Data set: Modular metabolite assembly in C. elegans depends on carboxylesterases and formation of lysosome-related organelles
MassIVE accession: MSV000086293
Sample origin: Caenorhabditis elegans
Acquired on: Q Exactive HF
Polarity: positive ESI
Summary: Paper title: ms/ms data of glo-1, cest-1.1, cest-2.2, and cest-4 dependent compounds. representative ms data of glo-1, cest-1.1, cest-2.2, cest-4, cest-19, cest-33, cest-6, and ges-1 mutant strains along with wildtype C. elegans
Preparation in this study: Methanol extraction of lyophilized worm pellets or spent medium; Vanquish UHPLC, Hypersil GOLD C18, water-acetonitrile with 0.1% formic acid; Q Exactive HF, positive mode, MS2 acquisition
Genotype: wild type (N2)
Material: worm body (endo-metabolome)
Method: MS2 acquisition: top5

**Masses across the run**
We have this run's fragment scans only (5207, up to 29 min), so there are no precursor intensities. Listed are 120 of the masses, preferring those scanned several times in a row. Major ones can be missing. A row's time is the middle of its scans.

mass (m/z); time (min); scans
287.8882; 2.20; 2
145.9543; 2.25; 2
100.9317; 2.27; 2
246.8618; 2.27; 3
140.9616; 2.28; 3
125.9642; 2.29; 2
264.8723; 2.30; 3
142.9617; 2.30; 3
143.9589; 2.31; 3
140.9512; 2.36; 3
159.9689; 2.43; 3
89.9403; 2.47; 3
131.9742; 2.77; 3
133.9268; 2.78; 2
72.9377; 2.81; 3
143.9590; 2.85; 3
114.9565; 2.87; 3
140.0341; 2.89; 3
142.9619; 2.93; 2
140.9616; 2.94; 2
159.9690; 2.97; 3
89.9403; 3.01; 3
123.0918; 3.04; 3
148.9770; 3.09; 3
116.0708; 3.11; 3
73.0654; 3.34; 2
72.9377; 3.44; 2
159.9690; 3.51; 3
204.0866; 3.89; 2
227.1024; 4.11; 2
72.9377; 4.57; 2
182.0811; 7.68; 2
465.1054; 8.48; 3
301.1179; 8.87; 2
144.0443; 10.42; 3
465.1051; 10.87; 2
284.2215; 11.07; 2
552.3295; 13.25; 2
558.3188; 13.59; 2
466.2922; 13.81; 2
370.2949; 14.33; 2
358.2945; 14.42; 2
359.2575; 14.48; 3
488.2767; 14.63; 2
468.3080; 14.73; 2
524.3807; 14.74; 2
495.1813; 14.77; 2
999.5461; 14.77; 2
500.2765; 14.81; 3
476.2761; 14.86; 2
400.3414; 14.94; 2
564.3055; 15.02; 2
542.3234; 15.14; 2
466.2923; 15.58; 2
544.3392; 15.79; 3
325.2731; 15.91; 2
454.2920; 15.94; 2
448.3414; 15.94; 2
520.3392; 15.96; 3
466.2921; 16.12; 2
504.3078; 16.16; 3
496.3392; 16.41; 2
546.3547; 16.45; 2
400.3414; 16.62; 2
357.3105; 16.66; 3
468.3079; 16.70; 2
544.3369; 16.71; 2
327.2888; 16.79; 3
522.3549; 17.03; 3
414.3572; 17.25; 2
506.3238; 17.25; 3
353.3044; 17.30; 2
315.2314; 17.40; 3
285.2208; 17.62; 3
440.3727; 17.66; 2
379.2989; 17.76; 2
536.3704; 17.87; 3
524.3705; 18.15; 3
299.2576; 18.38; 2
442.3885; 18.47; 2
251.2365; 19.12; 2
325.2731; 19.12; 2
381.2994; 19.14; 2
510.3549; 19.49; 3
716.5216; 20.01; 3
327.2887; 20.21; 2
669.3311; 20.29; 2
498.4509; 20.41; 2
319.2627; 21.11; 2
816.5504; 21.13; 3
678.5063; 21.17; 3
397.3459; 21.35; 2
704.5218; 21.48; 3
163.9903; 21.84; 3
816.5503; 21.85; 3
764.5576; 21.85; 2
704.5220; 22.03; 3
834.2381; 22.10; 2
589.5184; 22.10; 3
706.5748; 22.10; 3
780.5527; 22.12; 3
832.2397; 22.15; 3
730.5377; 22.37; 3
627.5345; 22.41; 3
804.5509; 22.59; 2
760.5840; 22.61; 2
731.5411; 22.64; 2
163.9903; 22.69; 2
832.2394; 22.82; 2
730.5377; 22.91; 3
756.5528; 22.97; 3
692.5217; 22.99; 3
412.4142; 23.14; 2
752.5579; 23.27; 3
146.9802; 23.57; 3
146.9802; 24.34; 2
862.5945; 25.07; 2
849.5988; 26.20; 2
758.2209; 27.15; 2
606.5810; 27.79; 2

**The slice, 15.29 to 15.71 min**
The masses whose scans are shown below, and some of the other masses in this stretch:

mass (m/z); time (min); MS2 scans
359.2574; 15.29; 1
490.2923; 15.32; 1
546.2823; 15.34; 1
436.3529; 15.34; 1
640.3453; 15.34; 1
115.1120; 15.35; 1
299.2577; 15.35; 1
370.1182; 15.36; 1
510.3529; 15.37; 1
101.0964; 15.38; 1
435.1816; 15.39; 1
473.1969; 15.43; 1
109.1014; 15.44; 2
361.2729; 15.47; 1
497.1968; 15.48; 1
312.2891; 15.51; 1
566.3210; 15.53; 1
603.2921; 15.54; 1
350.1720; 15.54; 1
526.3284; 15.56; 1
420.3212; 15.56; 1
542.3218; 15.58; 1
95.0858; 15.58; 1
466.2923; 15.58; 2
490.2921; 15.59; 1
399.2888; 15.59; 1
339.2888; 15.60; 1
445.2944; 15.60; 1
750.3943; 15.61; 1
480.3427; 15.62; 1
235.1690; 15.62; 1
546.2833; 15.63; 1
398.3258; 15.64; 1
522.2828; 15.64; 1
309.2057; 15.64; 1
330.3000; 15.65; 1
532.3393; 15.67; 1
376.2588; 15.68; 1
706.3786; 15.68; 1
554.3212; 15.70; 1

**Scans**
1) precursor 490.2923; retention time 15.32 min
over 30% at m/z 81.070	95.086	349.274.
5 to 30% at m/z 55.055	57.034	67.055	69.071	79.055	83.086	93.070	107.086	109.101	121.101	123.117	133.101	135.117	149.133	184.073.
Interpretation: The ion is best explained as C24H45NO7P+.
Annotated peaks:
  55.055 C4H7+
  57.034 C3H5O+
  67.055 C5H7+
  69.071 C5H9+
  79.055 C6H7+
  81.070 C6H9+
  83.086 C6H11+
  93.070 C7H9+
  95.086 C7H11+
  107.086 C8H11+
  109.101 C8H13+
  121.101 C9H13+
  123.117 C9H15+
  133.101 C10H13+
  135.117 C10H15+
  149.133 C11H17+
  184.073 C5H15NO4P+

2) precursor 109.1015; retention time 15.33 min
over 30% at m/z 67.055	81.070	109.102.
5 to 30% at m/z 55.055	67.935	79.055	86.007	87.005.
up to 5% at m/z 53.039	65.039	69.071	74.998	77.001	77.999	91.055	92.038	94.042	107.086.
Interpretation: Ion formula C8H13+; adduct and structure open.
Annotated peaks:
  55.055 C4H7+ loss of C4H6
  67.055 C5H7+ loss of C3H6
  79.055 C6H7+ loss of C2H6
  81.070 C6H9+ loss of C2H4
  109.102 precursor

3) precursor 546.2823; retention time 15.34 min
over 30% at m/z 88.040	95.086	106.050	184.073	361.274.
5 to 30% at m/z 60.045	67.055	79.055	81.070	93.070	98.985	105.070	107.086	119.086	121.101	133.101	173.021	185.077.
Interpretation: A weak lead: LPS 20:4, C26H44NO9P, [M+H]+.
Annotated peaks:
  60.045 C2H6NO+
  67.055 C5H7+
  79.055 C6H7+
  81.070 C6H9+
  88.040 C3H6NO2+
  93.070 C7H9+
  95.086 C7H11+
  98.985 H4O4P+
  105.070 C8H9+
  106.050 C3H8NO3+
  107.086 C8H11+
  119.086 C9H11+
  121.101 C9H13+
  133.101 C10H13+
  173.021 C3H10O6P+
  184.073 C5H15NO4P+

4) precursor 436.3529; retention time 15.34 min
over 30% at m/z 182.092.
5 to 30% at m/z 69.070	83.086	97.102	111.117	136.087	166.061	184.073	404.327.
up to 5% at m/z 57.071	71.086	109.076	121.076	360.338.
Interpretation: Formula candidates: C25H46N3O3+ 0.73. Top candidate: [M+H]+ of C25H45N3O3. If C25H46N3O3+: fragments: 182.092 C8H12N3O2+, 166.061 C7H8N3O2+, 136.087 C7H10N3+, 111.117 C8H15+, 97.102 C7H13+, 83.086 C6H11+, 69.070 C5H9+, 57.071 C4H9+.

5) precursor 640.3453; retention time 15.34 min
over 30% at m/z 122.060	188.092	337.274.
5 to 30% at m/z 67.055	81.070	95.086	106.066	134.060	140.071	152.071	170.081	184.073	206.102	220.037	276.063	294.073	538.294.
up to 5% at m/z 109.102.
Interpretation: Likely formula C29H54NO12P ([M+H]+, ion C29H55NO12P+).
Possible structures for C29H54NO12P [M+H]+ (probability):
  39% CCCCCC=CCC=CCCCCCCCC(=O)OCC(O)COP(=O)(O)OCCNCC1(O)OCC(O)C(O)C1O
  27% CCCCCC=CCC=CCCCCCCCC(=O)OC(CO)COP(=O)(O)OCCNCC1(O)OCC(O)C(O)C1O
  6% Hexosyl LPE 18:2, CCCCCC=CCC=CCCCCCCCC(=O)OC(CO)COP(=O)(O)OCCNC1OC(CO)C(O)C(O)C1O
  28% none of these
Annotated peaks:
  67.055 C5H7+
  81.070 C6H9+
  95.086 C7H11+
  106.066 C7H8N+
  109.102 C8H13+
  122.060 C7H8NO+
  134.060 C8H8NO+
  140.071 C7H10NO2+
  152.071 C8H10NO2+
  170.081 C8H12NO3+
  184.073 C5H15NO4P+
  188.092 C8H14NO4+
  206.102 C8H16NO5+
  220.037 C7H11NO5P+
  276.063 C10H15NO6P+
  538.294 C28H45NO7P+

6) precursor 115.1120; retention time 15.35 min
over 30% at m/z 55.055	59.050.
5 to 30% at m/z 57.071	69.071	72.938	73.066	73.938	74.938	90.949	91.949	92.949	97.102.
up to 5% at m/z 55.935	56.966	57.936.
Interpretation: Likely formula C7H14O ([M+H]+, ion C7H15O+).
Possible structures for C7H14O [M+H]+ (probability):
  20% 5-Methyl-2-hexanone, CC(=O)CCC(C)C
  9% Heptanal, CCCCCCC=O
  6% 4-methyl-2-hexanone, CCC(C)CC(C)=O
  5% 3-Heptanone, CCCCC(=O)CC
  3% 5-Methylhexan-3-one, CCC(=O)CC(C)C
  57% none of these
Annotated peaks:
  55.055 C4H7+ loss of C3H8O
  57.071 C4H9+ loss of C3H6O
  59.050 C3H7O+ loss of C4H8
  69.071 C5H9+ loss of C2H6O
  73.066 C4H9O+ loss of C3H6
  97.102 C7H13+ loss of H2O

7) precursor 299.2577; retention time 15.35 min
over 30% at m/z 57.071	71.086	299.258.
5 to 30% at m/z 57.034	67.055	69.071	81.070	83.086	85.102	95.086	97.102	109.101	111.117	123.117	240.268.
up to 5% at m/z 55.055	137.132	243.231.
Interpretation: Ion formula C18H35O3+; adduct and structure open. Class: Glycerolipids.
Annotated peaks:
  55.055 C4H7+
  57.034 C3H5O+
  57.071 C4H9+
  67.055 C5H7+
  69.071 C5H9+
  71.086 C5H11+
  81.070 C6H9+
  83.086 C6H11+
  85.102 C6H13+
  95.086 C7H11+
  97.102 C7H13+
  109.101 C8H13+
  111.117 C8H15+
  123.117 C9H15+
  137.132 C10H17+
  299.258 precursor

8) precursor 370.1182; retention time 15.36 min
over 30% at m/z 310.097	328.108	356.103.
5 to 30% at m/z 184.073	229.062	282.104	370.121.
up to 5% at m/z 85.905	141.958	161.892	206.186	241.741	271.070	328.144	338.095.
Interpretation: Best ion formula, uncertain: C22H16N3O3+.

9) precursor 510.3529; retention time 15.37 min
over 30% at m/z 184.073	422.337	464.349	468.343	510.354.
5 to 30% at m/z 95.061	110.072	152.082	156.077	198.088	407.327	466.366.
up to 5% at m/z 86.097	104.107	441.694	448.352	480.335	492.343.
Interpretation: Level 3: LPC 17:0 | C25H52NO7P | [M+H]+.
Annotated peaks:
  86.097 C5H12N+
  104.107 C5H14NO+
  184.073 C5H15NO4P+
  466.366 C24H53NO5P+ loss of CO2
  510.354 precursor

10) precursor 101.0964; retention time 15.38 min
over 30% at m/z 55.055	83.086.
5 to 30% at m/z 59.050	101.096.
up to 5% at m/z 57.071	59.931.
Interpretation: Likely formula C6H12O ([M+H]+, ion C6H13O+).
Annotated peaks:
  55.055 C4H7+ loss of C2H6O
  59.050 C3H7O+ loss of C3H6
  83.086 C6H11+ loss of H2O
  101.096 precursor

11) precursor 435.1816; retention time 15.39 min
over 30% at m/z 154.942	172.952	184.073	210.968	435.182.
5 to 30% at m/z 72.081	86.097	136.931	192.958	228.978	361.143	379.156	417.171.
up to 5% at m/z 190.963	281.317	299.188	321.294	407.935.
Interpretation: Small ions: 86.097 C5H12N+, 72.081 C4H10N+.

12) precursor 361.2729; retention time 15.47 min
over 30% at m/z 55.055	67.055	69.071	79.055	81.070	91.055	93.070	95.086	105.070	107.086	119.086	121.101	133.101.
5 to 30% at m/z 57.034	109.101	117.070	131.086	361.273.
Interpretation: Ion formula C23H37O3+; adduct and structure open. May be an in-source fragment.
Annotated peaks:
  55.055 C4H7+
  57.034 C3H5O+
  67.055 C5H7+
  69.071 C5H9+
  79.055 C6H7+
  81.070 C6H9+
  91.055 C7H7+
  93.070 C7H9+
  95.086 C7H11+
  105.070 C8H9+
  107.086 C8H11+
  109.101 C8H13+
  117.070 C9H9+
  119.086 C9H11+
  121.101 C9H13+
  131.086 C10H11+
  133.101 C10H13+
  361.273 precursor

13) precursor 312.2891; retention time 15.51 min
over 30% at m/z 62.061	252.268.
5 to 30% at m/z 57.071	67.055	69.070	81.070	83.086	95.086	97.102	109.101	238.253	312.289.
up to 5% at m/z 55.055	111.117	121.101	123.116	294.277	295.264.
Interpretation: N-acylethanolamine; NAE 17:1; C19H37NO2; [M+H]+.
Annotated peaks:
  57.071 C4H9+
  62.061 C2H8NO+
  67.055 C5H7+
  69.070 C5H9+
  81.070 C6H9+
  83.086 C6H11+
  95.086 C7H11+
  97.102 C7H13+
  109.101 C8H13+
  312.289 precursor

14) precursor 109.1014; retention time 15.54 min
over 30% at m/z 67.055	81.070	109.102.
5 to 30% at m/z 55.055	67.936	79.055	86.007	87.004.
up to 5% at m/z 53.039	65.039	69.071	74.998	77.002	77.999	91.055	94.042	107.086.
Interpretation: Ion formula C8H13+; adduct and structure open.
Annotated peaks:
  55.055 C4H7+ loss of C4H6
  67.055 C5H7+ loss of C3H6
  79.055 C6H7+ loss of C2H6
  81.070 C6H9+ loss of C2H4
  109.102 precursor

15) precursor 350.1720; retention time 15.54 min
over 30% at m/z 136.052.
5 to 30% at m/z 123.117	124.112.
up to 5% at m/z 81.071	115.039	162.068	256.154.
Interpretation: Small ions: 124.112 C8H14N+, 123.117 C9H15+.

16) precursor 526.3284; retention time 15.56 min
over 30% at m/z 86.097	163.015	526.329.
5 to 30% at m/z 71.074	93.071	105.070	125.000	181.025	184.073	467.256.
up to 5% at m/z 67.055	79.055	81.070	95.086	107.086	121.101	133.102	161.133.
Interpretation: Best ion formula, uncertain: C28H49NO6P+. Another ion of the same compound would help confirm this.
Annotated peaks:
  86.097 C5H12N+
  93.071 C7H9+
  105.070 C8H9+
  125.000 C2H6O4P+
  163.015 C5H8O4P+
  184.073 C5H15NO4P+
  467.256 C25H40O6P+ loss of C3H9N
  526.329 precursor

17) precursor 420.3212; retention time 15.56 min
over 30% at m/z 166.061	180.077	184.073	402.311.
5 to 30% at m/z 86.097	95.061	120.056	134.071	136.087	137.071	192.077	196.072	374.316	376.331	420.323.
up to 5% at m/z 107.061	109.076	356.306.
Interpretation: Neutral losses: H2O to 402.311, CH2O2 to 374.316. Small ions: 166.061 C7H8N3O2+, 137.071 C7H9N2O+, 136.087 C7H10N3+, 134.071 C7H8N3+, 120.056 C6H6N3+, 95.061 C5H7N2+, 86.097 C5H12N+.

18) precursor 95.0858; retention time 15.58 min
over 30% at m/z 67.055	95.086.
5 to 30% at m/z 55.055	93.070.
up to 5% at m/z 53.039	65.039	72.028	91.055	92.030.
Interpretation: Ion formula C7H11+; adduct and structure open. May be an in-source fragment.
Annotated peaks:
  55.055 C4H7+ loss of C3H4
  65.039 C5H5+ loss of C2H6
  67.055 C5H7+ loss of C2H4
  95.086 precursor

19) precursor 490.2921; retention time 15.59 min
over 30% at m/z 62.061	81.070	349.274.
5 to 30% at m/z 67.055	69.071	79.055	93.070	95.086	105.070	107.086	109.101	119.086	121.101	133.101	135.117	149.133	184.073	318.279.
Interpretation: The ion is best explained as C24H45NO7P+.
Annotated peaks:
  62.061 C2H8NO+
  67.055 C5H7+
  69.071 C5H9+
  79.055 C6H7+
  81.070 C6H9+
  93.070 C7H9+
  95.086 C7H11+
  105.070 C8H9+
  107.086 C8H11+
  109.101 C8H13+
  119.086 C9H11+
  121.101 C9H13+
  133.101 C10H13+
  135.117 C10H15+
  149.133 C11H17+
  184.073 C5H15NO4P+
  318.279 C21H36NO+
  349.274 C22H37O3+

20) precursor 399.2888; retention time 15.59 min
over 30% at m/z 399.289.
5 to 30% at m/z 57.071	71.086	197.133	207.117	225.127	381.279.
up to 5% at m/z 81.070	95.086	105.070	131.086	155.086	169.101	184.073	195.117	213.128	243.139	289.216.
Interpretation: Neutral losses: H2O to 381.279. Small ions: 169.101 C13H13+, 155.086 C12H11+, 131.086 C10H11+, 105.070 C8H9+, 95.086 C7H11+, 81.070 C6H9+, 71.086 C5H11+.

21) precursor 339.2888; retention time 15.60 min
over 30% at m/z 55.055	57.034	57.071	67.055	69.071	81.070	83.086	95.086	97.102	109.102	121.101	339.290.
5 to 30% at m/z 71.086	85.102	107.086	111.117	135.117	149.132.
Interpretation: Ion formula C21H39O3+; adduct and structure open. Class: Glycerolipids.
Annotated peaks:
  55.055 C4H7+
  57.034 C3H5O+
  57.071 C4H9+
  67.055 C5H7+
  69.071 C5H9+
  71.086 C5H11+
  81.070 C6H9+
  83.086 C6H11+
  85.102 C6H13+
  95.086 C7H11+
  97.102 C7H13+
  107.086 C8H11+
  109.102 C8H13+
  111.117 C8H15+
  121.101 C9H13+
  135.117 C10H15+
  149.132 C11H17+
  339.290 precursor

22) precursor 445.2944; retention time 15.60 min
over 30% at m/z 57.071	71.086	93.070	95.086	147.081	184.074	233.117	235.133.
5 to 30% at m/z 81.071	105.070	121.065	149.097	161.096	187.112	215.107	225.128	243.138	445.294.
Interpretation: Small ions: 149.097 C10H13O+, 121.065 C8H9O+, 105.070 C8H9+, 95.086 C7H11+, 93.070 C7H9+, 81.071 C6H9+, 71.086 C5H11+.

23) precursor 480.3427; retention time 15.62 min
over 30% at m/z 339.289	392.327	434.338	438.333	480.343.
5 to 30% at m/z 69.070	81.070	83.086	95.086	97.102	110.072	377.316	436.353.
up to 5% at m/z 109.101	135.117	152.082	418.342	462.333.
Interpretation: Best ion formula, uncertain: C26H46N3O5+.

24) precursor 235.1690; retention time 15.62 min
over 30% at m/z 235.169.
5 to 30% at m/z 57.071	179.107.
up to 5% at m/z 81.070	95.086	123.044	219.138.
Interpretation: Tentatively 3,5-Ditert-butyl-4-hydroxybenzaldehyde, CC(C)(C)c1cc(C=O)cc(C(C)(C)C)c1O (C15H22O2, [M+H]+).
Possible structures for C15H22O2 [M+H]+ (probability):
  59% 3,5-Ditert-butyl-4-hydroxybenzaldehyde, CC(C)(C)c1cc(C=O)cc(C(C)(C)C)c1O
  6% 3,5-Di-tert-butylsalicylaldehyde, CC(C)(C)c1cc(C=O)c(O)c(C(C)(C)C)c1
  35% none of these
Annotated peaks:
  57.071 C4H9+
  123.044 C7H7O2+
  179.107 C11H15O2+ loss of C4H8
  235.169 precursor

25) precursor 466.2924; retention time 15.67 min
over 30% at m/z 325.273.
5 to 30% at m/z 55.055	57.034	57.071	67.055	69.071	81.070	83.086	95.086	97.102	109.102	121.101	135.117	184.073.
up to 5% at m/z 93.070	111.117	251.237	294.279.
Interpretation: Ion formula C22H45NO7P+; adduct and structure open.

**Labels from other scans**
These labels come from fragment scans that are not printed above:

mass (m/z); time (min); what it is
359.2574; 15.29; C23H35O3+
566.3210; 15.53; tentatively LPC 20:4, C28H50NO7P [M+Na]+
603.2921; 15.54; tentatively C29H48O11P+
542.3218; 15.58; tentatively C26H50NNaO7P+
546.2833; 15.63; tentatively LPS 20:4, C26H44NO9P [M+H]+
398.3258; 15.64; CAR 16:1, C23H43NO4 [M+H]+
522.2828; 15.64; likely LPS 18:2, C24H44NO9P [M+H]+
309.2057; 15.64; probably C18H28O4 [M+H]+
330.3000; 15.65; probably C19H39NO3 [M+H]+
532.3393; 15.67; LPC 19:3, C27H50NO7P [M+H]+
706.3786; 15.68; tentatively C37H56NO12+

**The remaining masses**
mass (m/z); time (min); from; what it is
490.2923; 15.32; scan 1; C24H45NO7P+
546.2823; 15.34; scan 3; tentatively LPS 20:4, C26H44NO9P [M+H]+
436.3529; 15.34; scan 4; unknown
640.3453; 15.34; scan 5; probably C29H54NO12P [M+H]+
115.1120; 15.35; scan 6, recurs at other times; probably C7H14O [M+H]+ (perhaps background, or a peak's tail)
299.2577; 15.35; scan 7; C18H35O3+
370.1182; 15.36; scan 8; tentatively C22H16N3O3+
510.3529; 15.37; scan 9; LPC 17:0, C25H52NO7P [M+H]+
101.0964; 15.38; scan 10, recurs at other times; probably C6H12O [M+H]+ (perhaps background, or a peak's tail)
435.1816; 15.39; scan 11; unknown
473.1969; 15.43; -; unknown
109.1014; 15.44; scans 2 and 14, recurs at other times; C8H13+ (perhaps background, or a peak's tail)
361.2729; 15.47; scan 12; C23H37O3+
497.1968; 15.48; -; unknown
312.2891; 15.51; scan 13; NAE 17:1, C19H37NO2 [M+H]+
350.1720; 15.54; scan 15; unknown
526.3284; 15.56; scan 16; tentatively C28H49NO6P+
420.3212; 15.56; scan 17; unknown
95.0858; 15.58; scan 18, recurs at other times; C7H11+ (perhaps background, or a peak's tail)
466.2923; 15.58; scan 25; probably C22H45NO7P+
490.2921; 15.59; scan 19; C24H45NO7P+
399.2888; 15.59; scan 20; unknown
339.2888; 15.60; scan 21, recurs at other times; C21H39O3+ (perhaps background, or a peak's tail)
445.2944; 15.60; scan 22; unknown
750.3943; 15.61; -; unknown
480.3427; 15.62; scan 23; tentatively C26H46N3O5+
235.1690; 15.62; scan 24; tentatively 3,5-Ditert-butyl-4-hydroxybenzaldehyde, C15H22O2 [M+H]+, usually a lab contaminant
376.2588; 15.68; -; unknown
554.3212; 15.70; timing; probably [M+Na]+ of the molecule that gives 532.3393 (LPC 19:3)

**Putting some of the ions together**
- At 15.67 min, 2 masses probably come from one molecule, LPC 19:3 (C27H50NO7P): 532.3393 [M+H]+ and 554.3212 [M+Na]+.